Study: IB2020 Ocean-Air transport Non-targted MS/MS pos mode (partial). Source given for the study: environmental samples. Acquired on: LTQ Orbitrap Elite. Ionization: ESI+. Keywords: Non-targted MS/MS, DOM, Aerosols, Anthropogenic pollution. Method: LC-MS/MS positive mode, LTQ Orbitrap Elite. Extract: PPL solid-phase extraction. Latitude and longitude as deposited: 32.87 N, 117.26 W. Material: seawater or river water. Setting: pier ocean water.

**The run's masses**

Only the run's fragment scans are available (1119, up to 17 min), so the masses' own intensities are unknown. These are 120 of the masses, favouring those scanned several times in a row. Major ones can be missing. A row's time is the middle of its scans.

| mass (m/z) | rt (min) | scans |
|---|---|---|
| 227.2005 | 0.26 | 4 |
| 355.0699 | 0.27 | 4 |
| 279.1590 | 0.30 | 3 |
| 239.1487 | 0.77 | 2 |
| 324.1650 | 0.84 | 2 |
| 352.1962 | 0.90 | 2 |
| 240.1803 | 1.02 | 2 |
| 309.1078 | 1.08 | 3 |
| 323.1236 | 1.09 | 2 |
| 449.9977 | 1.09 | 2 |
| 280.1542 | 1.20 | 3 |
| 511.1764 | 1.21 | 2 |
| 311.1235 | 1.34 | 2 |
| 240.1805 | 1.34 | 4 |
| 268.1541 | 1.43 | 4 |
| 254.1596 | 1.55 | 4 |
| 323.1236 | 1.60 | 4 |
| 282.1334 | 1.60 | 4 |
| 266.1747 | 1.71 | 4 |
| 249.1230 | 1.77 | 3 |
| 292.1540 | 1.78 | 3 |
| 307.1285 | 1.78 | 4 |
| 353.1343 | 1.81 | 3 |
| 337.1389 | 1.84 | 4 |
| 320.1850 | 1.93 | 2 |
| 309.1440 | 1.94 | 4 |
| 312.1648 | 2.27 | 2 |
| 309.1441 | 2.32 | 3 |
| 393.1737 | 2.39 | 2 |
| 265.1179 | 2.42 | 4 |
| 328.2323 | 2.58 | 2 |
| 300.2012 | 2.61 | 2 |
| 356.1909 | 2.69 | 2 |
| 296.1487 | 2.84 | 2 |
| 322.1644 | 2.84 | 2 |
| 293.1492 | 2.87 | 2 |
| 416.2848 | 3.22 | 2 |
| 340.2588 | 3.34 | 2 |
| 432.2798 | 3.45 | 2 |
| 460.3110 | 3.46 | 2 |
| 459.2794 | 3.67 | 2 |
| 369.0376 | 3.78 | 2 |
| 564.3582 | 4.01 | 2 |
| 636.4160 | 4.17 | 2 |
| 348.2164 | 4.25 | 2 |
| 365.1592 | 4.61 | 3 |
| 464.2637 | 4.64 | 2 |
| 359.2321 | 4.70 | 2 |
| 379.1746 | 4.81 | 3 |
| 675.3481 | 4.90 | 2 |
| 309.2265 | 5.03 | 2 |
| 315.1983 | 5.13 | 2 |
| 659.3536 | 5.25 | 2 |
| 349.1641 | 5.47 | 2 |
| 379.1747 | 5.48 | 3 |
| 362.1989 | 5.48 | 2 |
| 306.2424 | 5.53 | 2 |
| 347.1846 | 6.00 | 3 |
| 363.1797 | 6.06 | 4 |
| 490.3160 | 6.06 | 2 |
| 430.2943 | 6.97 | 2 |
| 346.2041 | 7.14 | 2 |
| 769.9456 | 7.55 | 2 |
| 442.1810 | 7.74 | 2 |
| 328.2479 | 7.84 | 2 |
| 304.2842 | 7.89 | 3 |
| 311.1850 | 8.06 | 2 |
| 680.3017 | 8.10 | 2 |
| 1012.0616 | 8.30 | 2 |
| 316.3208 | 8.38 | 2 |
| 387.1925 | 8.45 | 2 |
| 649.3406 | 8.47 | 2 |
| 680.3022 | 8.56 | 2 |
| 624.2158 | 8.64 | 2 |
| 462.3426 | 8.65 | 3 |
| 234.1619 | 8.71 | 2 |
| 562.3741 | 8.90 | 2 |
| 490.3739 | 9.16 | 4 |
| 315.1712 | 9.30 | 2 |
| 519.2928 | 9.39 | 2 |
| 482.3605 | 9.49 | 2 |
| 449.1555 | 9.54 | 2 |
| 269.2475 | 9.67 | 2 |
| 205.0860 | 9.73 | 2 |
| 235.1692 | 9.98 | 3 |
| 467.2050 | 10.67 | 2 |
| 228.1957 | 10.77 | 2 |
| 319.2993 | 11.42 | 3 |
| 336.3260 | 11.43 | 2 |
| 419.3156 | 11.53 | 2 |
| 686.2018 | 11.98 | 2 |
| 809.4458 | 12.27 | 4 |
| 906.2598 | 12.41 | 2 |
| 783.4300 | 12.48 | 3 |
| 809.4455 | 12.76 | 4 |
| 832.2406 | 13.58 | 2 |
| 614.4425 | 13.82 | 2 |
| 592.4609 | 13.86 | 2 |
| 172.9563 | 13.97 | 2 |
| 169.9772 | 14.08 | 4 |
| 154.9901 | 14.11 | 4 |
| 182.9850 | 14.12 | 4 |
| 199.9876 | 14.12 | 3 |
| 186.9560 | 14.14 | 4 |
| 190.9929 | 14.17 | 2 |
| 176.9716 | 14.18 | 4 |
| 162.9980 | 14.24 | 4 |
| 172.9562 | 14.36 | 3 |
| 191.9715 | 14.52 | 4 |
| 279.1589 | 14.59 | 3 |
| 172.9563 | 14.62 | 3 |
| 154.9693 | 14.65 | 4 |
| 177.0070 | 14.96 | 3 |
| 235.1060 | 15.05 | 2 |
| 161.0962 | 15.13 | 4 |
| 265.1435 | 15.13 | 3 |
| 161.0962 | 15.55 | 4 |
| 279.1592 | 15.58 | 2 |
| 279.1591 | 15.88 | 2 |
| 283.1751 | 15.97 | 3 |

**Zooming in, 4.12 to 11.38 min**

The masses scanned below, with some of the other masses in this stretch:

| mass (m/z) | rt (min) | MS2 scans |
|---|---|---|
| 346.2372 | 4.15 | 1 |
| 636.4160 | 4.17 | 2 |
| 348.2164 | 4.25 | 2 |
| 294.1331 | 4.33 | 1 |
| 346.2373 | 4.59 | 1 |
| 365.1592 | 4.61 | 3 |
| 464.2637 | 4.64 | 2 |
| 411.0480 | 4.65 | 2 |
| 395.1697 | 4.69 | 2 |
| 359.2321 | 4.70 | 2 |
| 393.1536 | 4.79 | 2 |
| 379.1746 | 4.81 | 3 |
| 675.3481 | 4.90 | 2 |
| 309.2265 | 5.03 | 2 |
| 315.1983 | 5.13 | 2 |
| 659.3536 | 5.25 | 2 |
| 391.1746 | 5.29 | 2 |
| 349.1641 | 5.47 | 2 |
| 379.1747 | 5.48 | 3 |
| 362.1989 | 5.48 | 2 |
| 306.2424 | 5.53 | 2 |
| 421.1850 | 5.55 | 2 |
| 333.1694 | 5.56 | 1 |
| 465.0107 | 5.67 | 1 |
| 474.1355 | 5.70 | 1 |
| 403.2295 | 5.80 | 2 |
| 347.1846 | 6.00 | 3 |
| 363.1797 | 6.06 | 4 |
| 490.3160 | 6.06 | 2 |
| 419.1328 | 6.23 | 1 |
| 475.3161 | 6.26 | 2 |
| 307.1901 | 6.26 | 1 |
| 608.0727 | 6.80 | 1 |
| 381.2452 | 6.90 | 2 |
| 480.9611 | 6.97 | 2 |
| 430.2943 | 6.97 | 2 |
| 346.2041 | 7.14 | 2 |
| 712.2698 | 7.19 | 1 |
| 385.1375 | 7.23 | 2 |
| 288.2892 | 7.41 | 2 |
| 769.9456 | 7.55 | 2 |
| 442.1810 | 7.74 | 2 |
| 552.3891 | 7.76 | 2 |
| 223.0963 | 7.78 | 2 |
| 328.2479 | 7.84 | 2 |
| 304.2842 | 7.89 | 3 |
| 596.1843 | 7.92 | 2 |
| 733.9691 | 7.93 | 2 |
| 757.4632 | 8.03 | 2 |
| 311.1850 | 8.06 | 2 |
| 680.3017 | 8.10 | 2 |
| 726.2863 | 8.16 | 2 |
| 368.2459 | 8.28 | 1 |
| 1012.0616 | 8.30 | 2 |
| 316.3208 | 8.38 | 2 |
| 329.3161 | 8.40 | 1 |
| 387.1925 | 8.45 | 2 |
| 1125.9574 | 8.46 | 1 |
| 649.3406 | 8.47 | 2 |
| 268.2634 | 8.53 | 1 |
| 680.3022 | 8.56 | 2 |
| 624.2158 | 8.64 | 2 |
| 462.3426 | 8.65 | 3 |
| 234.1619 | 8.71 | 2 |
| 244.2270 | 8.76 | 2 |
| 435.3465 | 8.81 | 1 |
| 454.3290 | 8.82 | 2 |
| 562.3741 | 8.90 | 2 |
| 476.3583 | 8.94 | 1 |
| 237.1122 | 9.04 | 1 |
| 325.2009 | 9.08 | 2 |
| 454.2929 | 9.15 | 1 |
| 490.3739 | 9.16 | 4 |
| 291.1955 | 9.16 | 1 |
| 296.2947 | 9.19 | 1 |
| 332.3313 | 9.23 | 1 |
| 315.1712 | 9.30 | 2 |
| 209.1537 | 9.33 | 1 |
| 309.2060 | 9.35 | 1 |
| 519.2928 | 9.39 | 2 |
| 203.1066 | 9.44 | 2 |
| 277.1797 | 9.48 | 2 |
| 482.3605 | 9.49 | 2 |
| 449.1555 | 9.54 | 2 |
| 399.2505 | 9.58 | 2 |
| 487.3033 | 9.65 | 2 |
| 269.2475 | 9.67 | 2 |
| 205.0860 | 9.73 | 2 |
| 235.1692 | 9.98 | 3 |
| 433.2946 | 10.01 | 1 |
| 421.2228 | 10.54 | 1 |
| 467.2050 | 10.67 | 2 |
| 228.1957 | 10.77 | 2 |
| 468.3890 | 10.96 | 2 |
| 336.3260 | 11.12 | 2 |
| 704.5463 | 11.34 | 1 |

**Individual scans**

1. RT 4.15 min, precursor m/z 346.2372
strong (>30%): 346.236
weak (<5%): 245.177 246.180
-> The ion is C21H32NO3+.
Assigned peaks: 346.236 = C21H32NO3+ (precursor); 245.177 = C16H23NO+•

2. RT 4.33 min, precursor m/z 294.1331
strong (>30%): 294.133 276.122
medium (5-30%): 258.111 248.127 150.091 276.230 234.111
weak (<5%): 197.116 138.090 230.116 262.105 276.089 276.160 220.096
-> Ion C15H20NO5+, likely [M+H]+ of C15H19NO5; structure open.
Assigned peaks: 294.133 = C15H20NO5+ (precursor); 276.122 = C15H18NO4+ loss of H2O; 262.105 = C14H16NO4+ loss of CH4O; 258.111 = C15H16NO3+ loss of 2 H2O; 248.127 = C14H18NO3+ loss of CH2O2; 234.111 = C13H16NO3+ loss of C2H4O2; 230.116 = C14H16NO2+ loss of CH2O2 + H2O; 197.116 = C11H17O3+ loss of C4H3NO2; 150.091 = C9H12NO+; 138.090 = C8H12NO+

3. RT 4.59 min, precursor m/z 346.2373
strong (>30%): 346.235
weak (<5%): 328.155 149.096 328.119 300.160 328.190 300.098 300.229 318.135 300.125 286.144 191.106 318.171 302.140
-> Ion C21H32NO3+, likely [M+H]+ of C21H31NO3; structure open.

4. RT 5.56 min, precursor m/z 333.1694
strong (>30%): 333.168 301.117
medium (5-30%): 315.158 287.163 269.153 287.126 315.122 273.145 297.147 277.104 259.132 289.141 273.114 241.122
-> Ion C19H25O5+, likely [M+H]+ of C19H24O5; structure open.

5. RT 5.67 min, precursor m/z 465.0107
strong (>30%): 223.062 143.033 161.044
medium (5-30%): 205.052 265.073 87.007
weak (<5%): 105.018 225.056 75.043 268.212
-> By mass alone: 161.044 C6H9O5+, 143.033 C6H7O4+, 87.007 C3H3O3+. Ranked ion formulas (unconfirmed): C11H17N2O14S2+, score 0.10.

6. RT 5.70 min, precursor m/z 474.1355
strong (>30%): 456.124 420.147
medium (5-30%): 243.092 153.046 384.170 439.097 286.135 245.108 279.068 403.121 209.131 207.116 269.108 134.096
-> Losses from the precursor: H2O to 456.124, H2O + NH3 to 439.097. By mass alone: 134.096 C9H12N+.

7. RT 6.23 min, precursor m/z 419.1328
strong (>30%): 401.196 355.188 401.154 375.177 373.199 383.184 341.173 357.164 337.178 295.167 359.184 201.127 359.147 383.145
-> Unknown.

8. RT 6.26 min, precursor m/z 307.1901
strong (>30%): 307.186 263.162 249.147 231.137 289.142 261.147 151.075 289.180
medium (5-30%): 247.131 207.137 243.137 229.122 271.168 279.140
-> The ion is C18H27O4+.
Assigned peaks: 307.186 = C18H27O4+ (precursor); 289.180 = C18H25O3+ loss of H2O; 271.168 = C18H23O2+ loss of 2 H2O; 261.147 = C16H21O3+ loss of C2H6O; 249.147 = C15H21O3+ loss of C3H6O; 243.137 = C16H19O2+; 231.137 = C15H19O2+ loss of C3H8O2; 207.137 = C13H19O2+; 151.075 = C9H11O2+

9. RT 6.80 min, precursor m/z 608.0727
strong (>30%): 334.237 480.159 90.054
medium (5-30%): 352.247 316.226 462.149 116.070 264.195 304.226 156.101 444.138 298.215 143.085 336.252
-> By mass alone: 156.101 C8H14NO2+, 143.085 C11H11+, 116.070 C5H10NO2+, 90.054 C3H8NO2+.

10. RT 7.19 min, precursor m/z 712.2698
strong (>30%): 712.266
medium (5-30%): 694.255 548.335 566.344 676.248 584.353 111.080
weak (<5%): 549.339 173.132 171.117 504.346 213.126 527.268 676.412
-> Losses from the precursor: 2 H2O to 676.248. By mass alone: 173.132 C13H17+, 111.080 C7H11O+. Ranked ion formulas (unconfirmed): C32H52NNaO9PS2+, score 0.09.

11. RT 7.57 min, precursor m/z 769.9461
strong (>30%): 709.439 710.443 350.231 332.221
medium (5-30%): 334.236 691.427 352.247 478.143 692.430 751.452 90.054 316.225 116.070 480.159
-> By mass alone: 116.070 C5H10NO2+, 90.054 C3H8NO2+.

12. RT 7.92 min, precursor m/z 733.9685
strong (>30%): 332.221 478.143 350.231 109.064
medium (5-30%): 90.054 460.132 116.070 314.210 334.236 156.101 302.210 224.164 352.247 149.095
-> By mass alone: 156.101 C8H14NO2+, 149.095 C10H13O+, 116.070 C5H10NO2+, 109.064 C7H9O+, 90.054 C3H8NO2+.

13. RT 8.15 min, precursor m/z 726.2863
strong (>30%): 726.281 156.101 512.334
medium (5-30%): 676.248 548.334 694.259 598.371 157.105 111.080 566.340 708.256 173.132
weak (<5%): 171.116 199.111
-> Losses from the precursor: CH4O to 694.259. By mass alone: 173.132 C13H17+, 171.116 C13H15+, 156.101 C8H14NO2+, 111.080 C7H11O+.

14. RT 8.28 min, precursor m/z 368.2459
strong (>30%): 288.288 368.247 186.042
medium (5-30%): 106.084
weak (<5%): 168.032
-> Ion C17H38NO5S+, likely [M+H]+ of C17H37NO5S; structure open. Likely class: Organic sulfuric acids and derivatives.
Assigned peaks: 368.247 = C17H38NO5S+ (precursor); 288.288 = C17H38NO2+ loss of SO3; 186.042 = C4H12NO5S+; 168.032 = C4H10NO4S+

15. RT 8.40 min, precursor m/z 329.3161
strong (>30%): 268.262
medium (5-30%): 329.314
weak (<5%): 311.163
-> [M+H]+ of C19H40N2O2; a weak lead is N,N-dimethyl-3-(tetradecanoylamino)propan-1-amine oxide, CCCCCCCCCCCCCC(=O)NCCC[N+](C)(C)[O-] or something close to it.
Assigned peaks: 329.314 = C19H41N2O2+ (precursor); 268.262 = C17H34NO+ loss of C2H7NO

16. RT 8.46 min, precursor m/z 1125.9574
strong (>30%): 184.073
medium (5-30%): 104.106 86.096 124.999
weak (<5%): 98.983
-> By mass alone: 104.106 C5H14NO+, 86.096 C5H12N+. Commonly read as 104.106 (choline), though other structures fit.

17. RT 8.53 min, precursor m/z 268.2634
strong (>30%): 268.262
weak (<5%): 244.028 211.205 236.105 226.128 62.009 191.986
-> The ion is C17H34NO+. A better scan would help confirm this.

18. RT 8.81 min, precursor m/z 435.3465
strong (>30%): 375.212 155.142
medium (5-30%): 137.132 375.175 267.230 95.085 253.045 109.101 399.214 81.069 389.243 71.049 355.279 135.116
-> Ion formula probably C27H47O4+.

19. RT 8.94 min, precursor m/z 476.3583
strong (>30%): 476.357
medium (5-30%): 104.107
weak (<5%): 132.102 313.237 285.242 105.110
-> Ion formula probably C25H50NO7+. A better scan would help confirm this.
Possible structures for C25H49NO7 [M+H]+ (probability): 29% CCCCCCCCCCCCCCC(=O)OCC(O)COC(OCC[N+](C)(C)C)C(=O)[O-]; 71% other
Assigned peaks: 476.357 = C25H50NO7+ (precursor); 132.102 = C6H14NO2+; 104.107 = C5H14NO+

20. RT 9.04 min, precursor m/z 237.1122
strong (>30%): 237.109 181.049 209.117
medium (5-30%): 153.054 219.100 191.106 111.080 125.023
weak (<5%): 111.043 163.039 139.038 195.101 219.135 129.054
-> The ion is C13H17O4+.
Assigned peaks: 237.109 = C13H17O4+ (precursor); 219.100 = C13H15O3+ loss of H2O; 209.117 = C12H17O3+ loss of CO; 195.101 = C11H15O3+ loss of C2H2O; 191.106 = C12H15O2+ loss of CH2O2; 181.049 = C9H9O4+ loss of C4H8; 163.039 = C9H7O3+ loss of C4H10O; 153.054 = C8H9O3+ loss of C5H8O; 139.038 = C7H7O3+ loss of C6H10O; 129.054 = C6H9O3+; 125.023 = C6H5O3+; 111.080 = C7H11O+; 111.043 = C6H7O2+

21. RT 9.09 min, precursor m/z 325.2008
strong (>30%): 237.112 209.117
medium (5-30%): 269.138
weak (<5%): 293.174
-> Ion C18H29O5+, likely [M+H]+ of C18H28O5; structure open.
Assigned peaks: 269.138 = C14H21O5+ loss of C4H8; 237.112 = C13H17O4+ loss of C5H12O; 209.117 = C12H17O3+

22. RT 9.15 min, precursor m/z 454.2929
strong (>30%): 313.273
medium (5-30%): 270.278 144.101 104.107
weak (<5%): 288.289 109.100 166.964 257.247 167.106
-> Fragments are those of a lysophosphatidylethanolamine. Mass fits LPE 16:0, C21H44NO7P, as [M+H]+.
Assigned peaks: 313.273 = C19H37O3+; 288.289 = C17H38NO2+; 270.278 = C17H36NO+; 144.101 = C7H14NO2+; 109.100 = C8H13+

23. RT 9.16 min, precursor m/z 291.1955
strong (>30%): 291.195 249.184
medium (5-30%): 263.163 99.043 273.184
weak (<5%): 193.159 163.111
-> The ion is C18H27O3+.
Assigned peaks: 291.195 = C18H27O3+ (precursor); 273.184 = C18H25O2+ loss of H2O; 263.163 = C16H23O3+ loss of C2H4; 249.184 = C16H25O2+ loss of C2H2O; 193.159 = C13H21O+ loss of C5H6O2; 99.043 = C5H7O2+

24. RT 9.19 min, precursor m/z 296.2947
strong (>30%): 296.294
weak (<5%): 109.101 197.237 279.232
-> The ion is C19H38NO+.

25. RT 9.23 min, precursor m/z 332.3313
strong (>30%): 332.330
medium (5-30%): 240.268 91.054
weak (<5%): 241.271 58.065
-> Benzyl-dimethyl-tetradecylammonium, CCCCCCCCCCCCCC[N+](C)(C)Cc1ccccc1 or a close isomer (C23H42N, [M]+). Likely class: Benzene and substituted derivatives.
Assigned peaks: 332.330 = C23H42N+ (precursor); 240.268 = C16H34N+ loss of C7H8; 91.054 = C7H7+; 58.065 = C3H8N+

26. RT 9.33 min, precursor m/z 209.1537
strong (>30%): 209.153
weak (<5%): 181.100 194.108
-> The ion is C13H21O2+. A better scan would help confirm this.

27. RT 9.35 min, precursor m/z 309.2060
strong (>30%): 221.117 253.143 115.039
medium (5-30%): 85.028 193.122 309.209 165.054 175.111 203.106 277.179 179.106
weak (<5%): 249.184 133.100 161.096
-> The ion is C18H29O4+.
Assigned peaks: 277.179 = C17H25O3+ loss of CH4O; 253.143 = C14H21O4+ loss of C4H8; 221.117 = C13H17O3+ loss of C5H12O; 193.122 = C12H17O2+; 179.106 = C11H15O2+; 175.111 = C12H15O+; 165.054 = C9H9O3+; 115.039 = C5H7O3+; 85.028 = C4H5O2+

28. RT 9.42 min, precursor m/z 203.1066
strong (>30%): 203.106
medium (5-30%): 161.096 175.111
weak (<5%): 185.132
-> The ion is C13H15O2+.
Assigned peaks: 203.106 = C13H15O2+ (precursor); 175.111 = C12H15O+ loss of CO; 161.096 = C11H13O+ loss of C2H2O

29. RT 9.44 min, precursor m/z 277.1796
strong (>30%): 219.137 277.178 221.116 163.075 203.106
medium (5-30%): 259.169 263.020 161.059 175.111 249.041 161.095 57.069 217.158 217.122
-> The ion is C17H25O3+.
Assigned peaks: 277.178 = C17H25O3+ (precursor); 259.169 = C17H23O2+ loss of H2O; 221.116 = C13H17O3+ loss of C4H8; 219.137 = C14H19O2+ loss of C3H6O; 217.158 = C15H21O+ loss of C2H4O2; 217.122 = C14H17O2+ loss of C3H8O; 203.106 = C13H15O2+ loss of C4H10O; 175.111 = C12H15O+; 163.075 = C10H11O2+; 161.095 = C11H13O+; 161.059 = C10H9O2+; 57.069 = C4H9+

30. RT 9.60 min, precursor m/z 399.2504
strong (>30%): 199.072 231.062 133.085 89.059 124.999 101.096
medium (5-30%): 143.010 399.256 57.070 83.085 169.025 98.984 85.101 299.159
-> [M+H]+ of C18H39O7P, probably Tri(butoxyethyl)phosphate, CCCCOCCOP(=O)(OCCOCCCC)OCCOCCCC. Likely class: Organic phosphoric acids and derivatives.
Possible structures for C18H39O7P [M+H]+ (probability): 71% Tri(butoxyethyl)phosphate, CCCCOCCOP(=O)(OCCOCCCC)OCCOCCCC; 16% 2-[2-(2-dodecoxyethoxy)ethoxy]ethyl dihydrogen phosphate, CCCCCCCCCCCCOCCOCCOCCOP(=O)(O)O; 13% other
Assigned peaks: 231.062 = C6H16O7P+; 199.072 = C6H16O5P+; 169.025 = C4H10O5P+; 143.010 = C2H8O5P+; 133.085 = C6H13O3+; 124.999 = C2H6O4P+; 101.096 = C6H13O+ (piece *CCOCCCC); 98.984 = H4O4P+; 89.059 = C4H9O2+; 85.101 = C6H13+; 83.085 = C6H11+; 57.070 = C4H9+ (piece *CCCC)

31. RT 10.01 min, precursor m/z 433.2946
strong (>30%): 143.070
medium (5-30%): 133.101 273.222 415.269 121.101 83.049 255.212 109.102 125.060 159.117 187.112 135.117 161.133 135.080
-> Ion formula probably C26H41O5+.
Possible structures for C26H40O5 [M+H]+ (probability): 18% C=CC1CCC2C3CC=C4CC(OC5OCC(O)C(O)C5O)CCC4(C)C3CCC12C; 7% CC(C)OC(=O)CCC(=O)OC1CCC2C3CC=C4CC(O)CCC4(C)C3CCC12C; 75% other
Assigned peaks: 187.112 = C13H15O+; 161.133 = C12H17+; 143.070 = C7H11O3+; 135.080 = C9H11O+; 133.101 = C10H13+; 121.101 = C9H13+; 109.102 = C8H13+; 83.049 = C5H7O+

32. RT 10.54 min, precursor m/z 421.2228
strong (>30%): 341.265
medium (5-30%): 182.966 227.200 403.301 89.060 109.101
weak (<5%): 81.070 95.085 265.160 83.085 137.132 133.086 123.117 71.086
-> [M+Na]+ of C18H38O7S; a weak lead is 2-[2-(2-dodecoxyethoxy)ethoxy]ethyl hydrogen sulfate, CCCCCCCCCCCCOCCOCCOCCOS(=O)(=O)O or something close to it. A better scan would help confirm this.
Assigned peaks: 341.265 = C18H38NaO4+ loss of SO3; 227.200 = C14H27O2+; 137.132 = C10H17+; 133.086 = C6H13O3+; 109.101 = C8H13+; 95.085 = C7H11+; 89.060 = C4H9O2+; 83.085 = C6H11+; 81.070 = C6H9+

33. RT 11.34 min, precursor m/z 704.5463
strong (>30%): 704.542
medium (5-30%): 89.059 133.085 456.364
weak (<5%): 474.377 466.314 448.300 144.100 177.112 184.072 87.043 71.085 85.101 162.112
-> Ion formula probably C42H74NO7+.
Assigned peaks: 704.542 = C42H74NO7+ (precursor); 474.377 = C26H52NO6+; 466.314 = C26H44NO6+; 162.112 = C7H16NO3+; 144.100 = C7H14NO2+; 87.043 = C4H7O2+; 85.101 = C6H13+; 71.085 = C5H11+

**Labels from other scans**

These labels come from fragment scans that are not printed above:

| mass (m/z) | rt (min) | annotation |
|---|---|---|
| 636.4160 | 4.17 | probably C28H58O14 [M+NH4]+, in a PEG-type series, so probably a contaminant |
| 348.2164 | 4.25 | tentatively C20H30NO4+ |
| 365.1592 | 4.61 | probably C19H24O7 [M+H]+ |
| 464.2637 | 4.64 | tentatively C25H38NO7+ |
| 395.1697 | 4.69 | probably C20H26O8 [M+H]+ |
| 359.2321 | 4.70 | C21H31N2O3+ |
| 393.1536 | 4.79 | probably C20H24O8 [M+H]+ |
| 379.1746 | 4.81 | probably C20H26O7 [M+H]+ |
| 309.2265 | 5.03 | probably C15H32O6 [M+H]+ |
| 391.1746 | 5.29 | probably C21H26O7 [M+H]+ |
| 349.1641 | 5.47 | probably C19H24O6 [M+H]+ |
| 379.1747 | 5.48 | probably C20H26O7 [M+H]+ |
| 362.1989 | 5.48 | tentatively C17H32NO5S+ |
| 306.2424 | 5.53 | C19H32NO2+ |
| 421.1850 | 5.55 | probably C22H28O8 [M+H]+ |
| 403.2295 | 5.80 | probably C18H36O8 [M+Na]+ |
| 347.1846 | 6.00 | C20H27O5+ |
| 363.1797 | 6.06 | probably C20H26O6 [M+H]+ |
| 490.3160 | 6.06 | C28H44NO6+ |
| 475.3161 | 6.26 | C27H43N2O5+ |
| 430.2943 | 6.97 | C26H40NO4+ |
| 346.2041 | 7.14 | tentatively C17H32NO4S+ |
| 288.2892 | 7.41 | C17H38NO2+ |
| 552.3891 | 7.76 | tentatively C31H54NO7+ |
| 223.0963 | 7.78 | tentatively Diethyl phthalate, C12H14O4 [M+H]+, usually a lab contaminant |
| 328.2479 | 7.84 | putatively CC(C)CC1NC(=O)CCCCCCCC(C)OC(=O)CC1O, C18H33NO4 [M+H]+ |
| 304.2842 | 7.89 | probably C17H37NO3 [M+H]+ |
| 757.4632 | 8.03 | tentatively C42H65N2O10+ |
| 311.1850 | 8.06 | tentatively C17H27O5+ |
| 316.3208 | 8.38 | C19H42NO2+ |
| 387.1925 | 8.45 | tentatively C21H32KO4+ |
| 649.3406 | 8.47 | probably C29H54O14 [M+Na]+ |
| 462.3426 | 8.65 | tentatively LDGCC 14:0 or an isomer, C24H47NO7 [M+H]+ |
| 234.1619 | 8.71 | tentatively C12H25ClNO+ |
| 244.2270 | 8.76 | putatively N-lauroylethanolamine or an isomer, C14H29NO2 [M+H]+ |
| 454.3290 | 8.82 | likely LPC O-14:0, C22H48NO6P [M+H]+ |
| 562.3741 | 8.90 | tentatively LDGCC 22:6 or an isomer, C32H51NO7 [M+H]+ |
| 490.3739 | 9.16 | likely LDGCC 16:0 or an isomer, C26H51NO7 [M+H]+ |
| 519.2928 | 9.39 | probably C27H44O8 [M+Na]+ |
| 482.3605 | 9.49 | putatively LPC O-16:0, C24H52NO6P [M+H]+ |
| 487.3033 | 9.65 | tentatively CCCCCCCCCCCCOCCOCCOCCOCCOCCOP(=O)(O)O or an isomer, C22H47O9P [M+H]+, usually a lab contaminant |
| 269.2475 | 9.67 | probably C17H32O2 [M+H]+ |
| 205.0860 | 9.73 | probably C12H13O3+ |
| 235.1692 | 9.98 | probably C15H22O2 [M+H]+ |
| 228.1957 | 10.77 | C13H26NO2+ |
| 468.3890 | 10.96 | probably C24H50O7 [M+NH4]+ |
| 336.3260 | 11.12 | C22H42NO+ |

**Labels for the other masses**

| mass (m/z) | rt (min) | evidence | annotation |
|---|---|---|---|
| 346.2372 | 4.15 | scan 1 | C21H32NO3+ |
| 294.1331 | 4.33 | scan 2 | probably C15H19NO5 [M+H]+ |
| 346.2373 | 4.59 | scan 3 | probably C21H31NO3 [M+H]+ |
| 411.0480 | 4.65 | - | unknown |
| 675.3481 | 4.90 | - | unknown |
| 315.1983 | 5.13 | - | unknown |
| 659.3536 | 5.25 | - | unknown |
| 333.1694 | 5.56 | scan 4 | probably C19H24O5 [M+H]+ |
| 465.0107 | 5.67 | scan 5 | unknown |
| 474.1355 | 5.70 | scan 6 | unknown |
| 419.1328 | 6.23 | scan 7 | unknown |
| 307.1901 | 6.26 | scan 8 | C18H27O4+ |
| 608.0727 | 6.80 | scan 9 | unknown |
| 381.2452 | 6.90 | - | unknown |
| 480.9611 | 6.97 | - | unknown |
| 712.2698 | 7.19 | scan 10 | unknown |
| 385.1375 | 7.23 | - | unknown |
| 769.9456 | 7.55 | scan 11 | unknown |
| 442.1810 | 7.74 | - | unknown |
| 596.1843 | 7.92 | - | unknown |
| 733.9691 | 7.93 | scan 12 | unknown |
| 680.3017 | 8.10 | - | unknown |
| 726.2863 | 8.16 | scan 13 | unknown |
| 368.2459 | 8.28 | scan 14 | probably C17H37NO5S [M+H]+ |
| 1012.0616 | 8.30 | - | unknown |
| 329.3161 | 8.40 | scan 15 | tentatively N,N-dimethyl-3-(tetradecanoylamino)propan-1-amine oxide or an isomer, C19H40N2O2 [M+H]+, usually a lab contaminant |
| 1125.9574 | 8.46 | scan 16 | unknown |
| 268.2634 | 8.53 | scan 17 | probably C17H34NO+ |
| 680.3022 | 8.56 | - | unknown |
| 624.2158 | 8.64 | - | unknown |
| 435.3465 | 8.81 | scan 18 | tentatively C27H47O4+ |
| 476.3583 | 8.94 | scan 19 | tentatively C25H50NO7+ |
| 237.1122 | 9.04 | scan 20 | C13H17O4+ |
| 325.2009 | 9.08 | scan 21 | probably C18H28O5 [M+H]+ |
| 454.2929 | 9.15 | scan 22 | LPE 16:0, C21H44NO7P [M+H]+ |
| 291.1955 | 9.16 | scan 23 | C18H27O3+ |
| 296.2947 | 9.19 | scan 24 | probably C19H38NO+ |
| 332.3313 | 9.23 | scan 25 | Benzyl-dimethyl-tetradecylammonium or an isomer, C23H42N [M]+, usually a lab contaminant |
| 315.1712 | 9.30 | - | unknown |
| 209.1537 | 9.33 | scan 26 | probably C13H21O2+ |
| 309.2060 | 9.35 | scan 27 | C18H29O4+ |
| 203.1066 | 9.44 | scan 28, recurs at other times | C13H15O2+ (perhaps background, or a peak's tail) |
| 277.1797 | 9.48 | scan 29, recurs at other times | C17H25O3+ (perhaps background, or a peak's tail) |
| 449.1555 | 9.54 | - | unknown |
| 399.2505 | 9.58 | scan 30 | likely Tri(butoxyethyl)phosphate, C18H39O7P [M+H]+, usually a lab contaminant |
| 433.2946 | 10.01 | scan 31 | tentatively C26H41O5+ |
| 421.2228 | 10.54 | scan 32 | tentatively 2-[2-(2-dodecoxyethoxy)ethoxy]ethyl hydrogen sulfate or an isomer, C18H38O7S [M+Na]+, usually a lab contaminant |
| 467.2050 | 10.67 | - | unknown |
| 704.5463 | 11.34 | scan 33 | tentatively C42H74NO7+ |